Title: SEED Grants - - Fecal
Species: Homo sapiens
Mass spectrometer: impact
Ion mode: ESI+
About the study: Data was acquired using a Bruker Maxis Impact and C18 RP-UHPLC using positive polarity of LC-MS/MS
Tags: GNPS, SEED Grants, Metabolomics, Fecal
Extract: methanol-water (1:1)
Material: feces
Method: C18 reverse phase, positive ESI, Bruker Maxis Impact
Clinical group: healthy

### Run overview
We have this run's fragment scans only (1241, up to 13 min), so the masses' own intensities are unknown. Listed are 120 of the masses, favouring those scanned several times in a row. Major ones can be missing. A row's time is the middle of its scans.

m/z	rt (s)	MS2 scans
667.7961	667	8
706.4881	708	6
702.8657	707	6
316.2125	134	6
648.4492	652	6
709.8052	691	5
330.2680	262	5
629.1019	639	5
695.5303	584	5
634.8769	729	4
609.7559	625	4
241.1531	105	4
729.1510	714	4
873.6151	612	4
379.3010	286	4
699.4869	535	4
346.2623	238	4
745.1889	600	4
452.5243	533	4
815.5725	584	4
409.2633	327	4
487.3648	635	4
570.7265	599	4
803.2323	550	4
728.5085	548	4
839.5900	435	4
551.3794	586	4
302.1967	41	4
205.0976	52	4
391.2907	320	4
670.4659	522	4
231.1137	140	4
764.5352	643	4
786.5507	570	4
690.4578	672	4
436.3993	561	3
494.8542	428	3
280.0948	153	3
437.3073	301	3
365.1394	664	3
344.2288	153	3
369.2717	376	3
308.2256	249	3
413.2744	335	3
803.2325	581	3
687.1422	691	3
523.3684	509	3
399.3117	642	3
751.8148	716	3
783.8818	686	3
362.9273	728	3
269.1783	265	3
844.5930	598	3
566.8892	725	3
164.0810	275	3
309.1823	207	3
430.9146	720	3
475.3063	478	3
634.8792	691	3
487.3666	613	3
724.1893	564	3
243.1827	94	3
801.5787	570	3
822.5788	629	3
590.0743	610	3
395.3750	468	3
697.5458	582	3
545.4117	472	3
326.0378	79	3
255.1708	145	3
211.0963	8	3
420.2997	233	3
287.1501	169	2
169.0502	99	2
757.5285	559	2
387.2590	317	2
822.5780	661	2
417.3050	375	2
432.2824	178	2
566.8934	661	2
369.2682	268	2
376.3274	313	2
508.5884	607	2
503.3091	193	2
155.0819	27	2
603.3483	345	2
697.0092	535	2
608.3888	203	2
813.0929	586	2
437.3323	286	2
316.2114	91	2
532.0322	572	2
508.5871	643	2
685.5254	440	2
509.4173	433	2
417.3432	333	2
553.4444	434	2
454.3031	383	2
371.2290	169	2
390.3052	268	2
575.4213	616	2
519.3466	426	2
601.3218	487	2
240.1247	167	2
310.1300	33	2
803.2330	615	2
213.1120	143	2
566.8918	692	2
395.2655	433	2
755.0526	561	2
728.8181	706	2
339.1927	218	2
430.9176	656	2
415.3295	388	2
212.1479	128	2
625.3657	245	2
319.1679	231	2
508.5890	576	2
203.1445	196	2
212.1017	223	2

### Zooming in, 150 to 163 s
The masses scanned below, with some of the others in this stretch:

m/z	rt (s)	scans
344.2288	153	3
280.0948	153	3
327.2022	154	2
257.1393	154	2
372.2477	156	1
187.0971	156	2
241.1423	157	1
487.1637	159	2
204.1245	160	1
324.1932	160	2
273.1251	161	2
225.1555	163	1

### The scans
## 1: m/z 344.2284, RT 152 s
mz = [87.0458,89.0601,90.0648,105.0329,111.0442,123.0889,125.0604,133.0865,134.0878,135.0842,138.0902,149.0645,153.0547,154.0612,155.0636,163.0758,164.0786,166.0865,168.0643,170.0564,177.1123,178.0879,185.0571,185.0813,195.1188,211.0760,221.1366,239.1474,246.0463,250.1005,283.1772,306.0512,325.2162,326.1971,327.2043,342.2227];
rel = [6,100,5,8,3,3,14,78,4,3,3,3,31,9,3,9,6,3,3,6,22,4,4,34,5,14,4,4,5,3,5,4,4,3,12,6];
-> Tentatively heptaethylene glycol, OCCOCCOCCOCCOCCOCCOCCO (C14H30O8, [M+NH4]+). Confidence 0.66.
Assigned peaks:
  327.2043 = C14H31O8+ (NH3 lost)
  283.1772 = C12H27O7+ (C2H7NO lost)
  185.0813 = C9H13O4+
  178.0879 = C10H12NO2+
  177.1123 = C8H17O4+
  163.0758 = C10H11O2+
  153.0547 = C8H9O3+
  133.0865 = C6H13O3+
  125.0604 = C7H9O2+
  105.0329 = C7H5O+
  89.0601 = C4H9O2+
Candidates for C14H30O8 [M+NH4]+, with the chance of each:
  heptaethylene glycol, OCCOCCOCCOCCOCCOCCOCCO, p=0.66
  none of these, p=0.34

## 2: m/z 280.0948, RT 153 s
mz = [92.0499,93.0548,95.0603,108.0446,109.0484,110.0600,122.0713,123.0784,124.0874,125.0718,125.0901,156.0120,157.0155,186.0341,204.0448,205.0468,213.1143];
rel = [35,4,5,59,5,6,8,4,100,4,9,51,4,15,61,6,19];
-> Fragments with one fitting formula: 122.0713 C6H8N3+, 92.0499 C6H6N+. No confident formula. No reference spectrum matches.

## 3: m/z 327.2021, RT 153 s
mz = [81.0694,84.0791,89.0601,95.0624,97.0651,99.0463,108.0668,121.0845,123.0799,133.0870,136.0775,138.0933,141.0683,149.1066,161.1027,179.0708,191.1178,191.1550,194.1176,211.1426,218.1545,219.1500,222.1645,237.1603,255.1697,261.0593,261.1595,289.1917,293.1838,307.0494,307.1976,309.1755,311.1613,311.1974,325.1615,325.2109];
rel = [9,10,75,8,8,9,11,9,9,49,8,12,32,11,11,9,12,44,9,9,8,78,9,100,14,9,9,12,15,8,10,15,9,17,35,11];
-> Elutes with scan 1, and together they fit one molecule, C14H30O8, as [M+NH4]+ there and [M+H]+ here. Without that clue: Fragments with one fitting formula: 133.0870 C6H13O3+, 108.0668 C3H10NO3+, 89.0601 C4H9O2+, 81.0694 C6H9+. Possible markers: 133.0870 (polyethylene glycol unit), 89.0601 (polyethylene glycol unit). No confident formula. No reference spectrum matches.

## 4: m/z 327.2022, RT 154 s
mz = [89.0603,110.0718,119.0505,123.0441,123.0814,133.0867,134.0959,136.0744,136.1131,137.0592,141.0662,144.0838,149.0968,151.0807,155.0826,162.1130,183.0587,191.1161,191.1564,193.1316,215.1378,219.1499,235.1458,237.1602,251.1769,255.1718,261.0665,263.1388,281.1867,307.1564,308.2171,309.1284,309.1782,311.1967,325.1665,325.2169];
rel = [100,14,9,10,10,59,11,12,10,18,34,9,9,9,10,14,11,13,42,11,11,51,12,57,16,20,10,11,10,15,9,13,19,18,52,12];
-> Appears at about the same time as scan 1, and together they fit one molecule, C14H30O8, as [M+NH4]+ there and [M+H]+ here. Tentatively heptaethylene glycol, OCCOCCOCCOCCOCCOCCOCCO (C14H30O8, [M+H]+). Much of the strong signal is not assigned to this ion.

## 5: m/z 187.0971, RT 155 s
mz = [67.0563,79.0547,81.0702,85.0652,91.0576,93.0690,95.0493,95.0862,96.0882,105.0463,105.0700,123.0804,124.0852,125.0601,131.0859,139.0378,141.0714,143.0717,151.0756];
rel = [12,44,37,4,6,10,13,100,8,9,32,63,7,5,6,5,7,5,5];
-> Ion C9H15O4+, likely [M+H]+ of C9H14O4; structure open. Confidence 0.99.
Assigned peaks:
  151.0756 = C9H11O2+ (2 H2O lost)
  143.0717 = C7H11O3+ (C2H4O lost)
  125.0601 = C7H9O2+ (C2H6O2 lost)
  123.0804 = C8H11O+ (CH2O2 + H2O lost)
  105.0700 = C8H9+
  95.0862 = C7H11+ (C2H4O4 lost)
  95.0493 = C6H7O+ (C3H8O3 lost)
  85.0652 = C5H9O+ (C4H6O3 lost)
  81.0702 = C6H9+ (C3H6O4 lost)
  79.0547 = C6H7+ (C3H8O4 lost)

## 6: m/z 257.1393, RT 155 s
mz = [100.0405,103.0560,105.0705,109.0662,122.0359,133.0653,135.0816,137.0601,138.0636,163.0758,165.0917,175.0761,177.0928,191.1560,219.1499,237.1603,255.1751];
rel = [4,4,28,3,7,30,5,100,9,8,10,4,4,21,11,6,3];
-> Ion C13H21O5+, likely [M+H]+ of C13H20O5; structure open. Confidence 0.95.
Assigned peaks:
  165.0917 = C10H13O2+ (C3H8O3 lost)
  163.0758 = C10H11O2+
  137.0601 = C8H9O2+ (C5H12O3 lost)
  135.0816 = C9H11O+ (C4H10O4 lost)
  133.0653 = C9H9O+
  105.0705 = C8H9+ (C5H12O5 lost)
Candidates for C13H20O5 [M+H]+, with the chance of each:
  2-[4-(3-Hydroxypropyl)-2-methoxyphenoxy]-1,3-propanediol, COc1cc(CCCO)ccc1OC(CO)CO, p=0.50
  none of these, p=0.50

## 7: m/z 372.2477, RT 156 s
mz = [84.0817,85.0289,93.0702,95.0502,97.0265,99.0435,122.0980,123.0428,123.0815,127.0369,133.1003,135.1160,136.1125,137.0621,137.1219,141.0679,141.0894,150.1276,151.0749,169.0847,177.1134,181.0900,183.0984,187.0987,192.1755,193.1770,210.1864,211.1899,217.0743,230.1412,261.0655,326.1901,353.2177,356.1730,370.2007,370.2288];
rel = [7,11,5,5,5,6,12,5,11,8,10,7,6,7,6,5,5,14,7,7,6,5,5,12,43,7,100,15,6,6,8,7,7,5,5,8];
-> Fragments with one fitting formula: 150.1276 C10H16N+, 136.1125 C9H14N+, 123.0815 C8H11O+, 95.0502 C6H7O+, 85.0289 C4H5O2+, 84.0817 C5H10N+. No confident formula. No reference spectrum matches.

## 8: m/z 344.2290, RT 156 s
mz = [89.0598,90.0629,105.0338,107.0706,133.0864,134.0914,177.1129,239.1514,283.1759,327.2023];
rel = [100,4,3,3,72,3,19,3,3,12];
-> Best structure, with high confidence: heptaethylene glycol, OCCOCCOCCOCCOCCOCCOCCO (C14H30O8, [M+NH4]+). Confidence 0.95.
Assigned peaks:
  327.2023 = C14H31O8+ (NH3 lost)
  177.1129 = C8H17O4+
  133.0864 = C6H13O3+
  89.0598 = C4H9O2+
Candidates for C14H30O8 [M+NH4]+, with the chance of each:
  heptaethylene glycol, OCCOCCOCCOCCOCCOCCOCCO, p=0.95
  none of these, p=0.05

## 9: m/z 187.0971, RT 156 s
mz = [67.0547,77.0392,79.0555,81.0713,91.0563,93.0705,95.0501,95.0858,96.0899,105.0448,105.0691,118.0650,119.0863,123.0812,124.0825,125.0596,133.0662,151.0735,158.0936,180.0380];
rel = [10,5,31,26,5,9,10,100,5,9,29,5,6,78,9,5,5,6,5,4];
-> Ion C9H15O4+, likely [M+H]+ of C9H14O4; structure open. Confidence 0.99.
Assigned peaks:
  133.0662 = C9H9O+ (3 H2O lost)
  125.0596 = C7H9O2+ (C2H6O2 lost)
  123.0812 = C8H11O+ (CH2O2 + H2O lost)
  105.0691 = C8H9+
  95.0858 = C7H11+ (C2H4O4 lost)
  95.0501 = C6H7O+ (C3H8O3 lost)
  93.0705 = C7H9+ (C2H6O4 lost)
  79.0555 = C6H7+ (C3H8O4 lost)
  77.0392 = C6H5+
  67.0547 = C5H7+ (C4H8O4 lost)

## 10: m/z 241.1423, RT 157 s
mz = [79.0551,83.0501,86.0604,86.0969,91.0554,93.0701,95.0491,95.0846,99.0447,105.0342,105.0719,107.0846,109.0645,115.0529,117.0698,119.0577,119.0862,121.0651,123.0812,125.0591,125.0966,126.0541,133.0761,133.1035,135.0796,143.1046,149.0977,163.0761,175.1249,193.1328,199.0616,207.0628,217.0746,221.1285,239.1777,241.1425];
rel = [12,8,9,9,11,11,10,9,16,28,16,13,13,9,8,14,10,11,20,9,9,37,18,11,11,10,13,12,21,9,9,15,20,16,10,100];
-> Precursor loses C6H10O4 to 95.0846. Fragments with one fitting formula: 133.0761 C8H9N2+, 123.0812 C8H11O+, 119.0862 C9H11+, 99.0447 C5H7O2+, 93.0701 C7H9+, 86.0969 C5H12N+, 79.0551 C6H7+. Possible markers: 86.0969 (leucine or isoleucine immonium). No confident formula. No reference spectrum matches.

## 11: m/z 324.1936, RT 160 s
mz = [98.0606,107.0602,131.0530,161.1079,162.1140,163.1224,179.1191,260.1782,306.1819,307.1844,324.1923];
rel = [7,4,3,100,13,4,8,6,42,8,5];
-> Best ion formula, uncertain: C16H26N3O4+. This spectrum alone may not be enough to confirm it. Confidence 0.57.
Assigned peaks:
  324.1923 = precursor
  306.1819 = C16H24N3O3+ (H2O lost)
  260.1782 = C15H22N3O+ (CH2O2 + H2O lost)
  179.1191 = C10H15N2O+ (C6H11NO3 lost)
  163.1224 = C10H15N2+ (C6H11NO4 lost)
  161.1079 = C10H13N2+ (C6H13NO4 lost)
  107.0602 = C6H7N2+
  98.0606 = C5H8NO+

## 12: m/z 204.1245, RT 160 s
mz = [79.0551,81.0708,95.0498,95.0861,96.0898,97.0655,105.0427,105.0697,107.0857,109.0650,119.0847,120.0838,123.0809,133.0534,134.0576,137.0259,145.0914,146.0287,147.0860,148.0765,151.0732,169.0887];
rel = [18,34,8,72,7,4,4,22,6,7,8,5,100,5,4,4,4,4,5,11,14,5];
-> Elutes with scan 5, and the two masses fit one molecule, C9H14O4, as [M+H]+ there and [M+NH4]+ here. The ion is then C9H18NO4+.
Assigned peaks:
  123.0809 = C8H11O+
  109.0650 = C7H9O+
  107.0857 = C8H11+
  105.0697 = C8H9+
  95.0861 = C7H11+ (C2H7NO4 lost)
  95.0498 = C6H7O+
  81.0708 = C6H9+ (C3H9NO4 lost)
  79.0551 = C6H7+

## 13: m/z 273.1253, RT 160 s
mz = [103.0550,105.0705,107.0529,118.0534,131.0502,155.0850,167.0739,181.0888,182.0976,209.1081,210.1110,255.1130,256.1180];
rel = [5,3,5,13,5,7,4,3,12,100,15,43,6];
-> Ion C15H17N2O3+, likely [M+H]+ of C15H16N2O3; structure open. Confidence 0.98.
Assigned peaks:
  255.1130 = C15H15N2O2+ (H2O lost)
  209.1081 = C14H13N2+ (CH2O2 + H2O lost)
  182.0976 = C13H12N+ (C2H5NO3 lost)
  155.0850 = C12H11+ (C3H6N2O3 lost)
  131.0502 = C9H7O+ (C6H10N2O2 lost)
  118.0534 = C7H6N2+•
  103.0550 = C8H7+ (C7H10N2O3 lost)

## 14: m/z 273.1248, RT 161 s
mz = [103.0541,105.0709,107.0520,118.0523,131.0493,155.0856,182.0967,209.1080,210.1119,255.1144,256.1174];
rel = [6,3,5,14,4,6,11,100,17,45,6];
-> Ion C15H17N2O3+, likely [M+H]+ of C15H16N2O3; structure open. Confidence 0.98. Likely class: Carboxylic acids and derivatives.
Assigned peaks:
  255.1144 = C15H15N2O2+ (H2O lost)
  209.1080 = C14H13N2+ (CH2O2 + H2O lost)
  182.0967 = C13H12N+ (C2H5NO3 lost)
  155.0856 = C12H11+ (C3H6N2O3 lost)
  118.0523 = C7H6N2+•
  103.0541 = C8H7+ (C7H10N2O3 lost)

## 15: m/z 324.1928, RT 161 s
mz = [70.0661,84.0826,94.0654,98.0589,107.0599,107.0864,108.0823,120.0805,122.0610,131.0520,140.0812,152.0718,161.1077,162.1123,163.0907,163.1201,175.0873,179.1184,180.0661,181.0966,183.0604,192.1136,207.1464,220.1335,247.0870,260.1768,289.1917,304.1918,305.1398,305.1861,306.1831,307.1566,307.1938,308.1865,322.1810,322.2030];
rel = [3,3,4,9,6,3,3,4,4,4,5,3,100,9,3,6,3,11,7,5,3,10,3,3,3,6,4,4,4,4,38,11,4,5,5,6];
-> Best ion formula, uncertain: C16H26N3O4+. Confidence 0.68.
Assigned peaks:
  306.1831 = C16H24N3O3+ (H2O lost)
  260.1768 = C15H22N3O+ (CH2O2 + H2O lost)
  192.1136 = C10H14N3O+ (C6H12O3 lost)
  181.0966 = C9H13N2O2+ (C7H13NO2 lost)
  180.0661 = C9H10NO3+ (C7H16N2O lost)
  179.1184 = C10H15N2O+ (C6H11NO3 lost)
  161.1077 = C10H13N2+ (C6H13NO4 lost)
  140.0812 = C6H10N3O+ (C10H16O3 lost)
  107.0599 = C6H7N2+

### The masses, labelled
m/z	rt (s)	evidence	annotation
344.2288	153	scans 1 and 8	heptaethylene glycol, C14H30O8 [M+NH4]+, usually a lab contaminant
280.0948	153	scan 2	unassigned
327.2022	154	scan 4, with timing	probably [M+H]+ of the molecule that gives 344.2288 (heptaethylene glycol), usually a lab contaminant
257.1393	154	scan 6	probably C13H20O5 [M+H]+
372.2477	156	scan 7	unassigned
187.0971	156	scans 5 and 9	probably C9H14O4 [M+H]+
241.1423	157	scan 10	unassigned
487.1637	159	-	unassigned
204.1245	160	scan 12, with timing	probably [M+NH4]+ of the molecule that gives 187.0971 (C9H14O4)
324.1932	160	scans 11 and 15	tentatively C16H26N3O4+
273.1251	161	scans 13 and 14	probably C15H16N2O3 [M+H]+
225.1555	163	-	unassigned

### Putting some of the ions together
- At 153 s, 2 masses probably come from one molecule, heptaethylene glycol (C14H30O8), usually a lab contaminant: 344.2288 [M+NH4]+ and 327.2022 [M+H]+.
- At 156 s, 2 masses probably come from one molecule, C9H14O4: 187.0971 [M+H]+ and 204.1245 [M+NH4]+.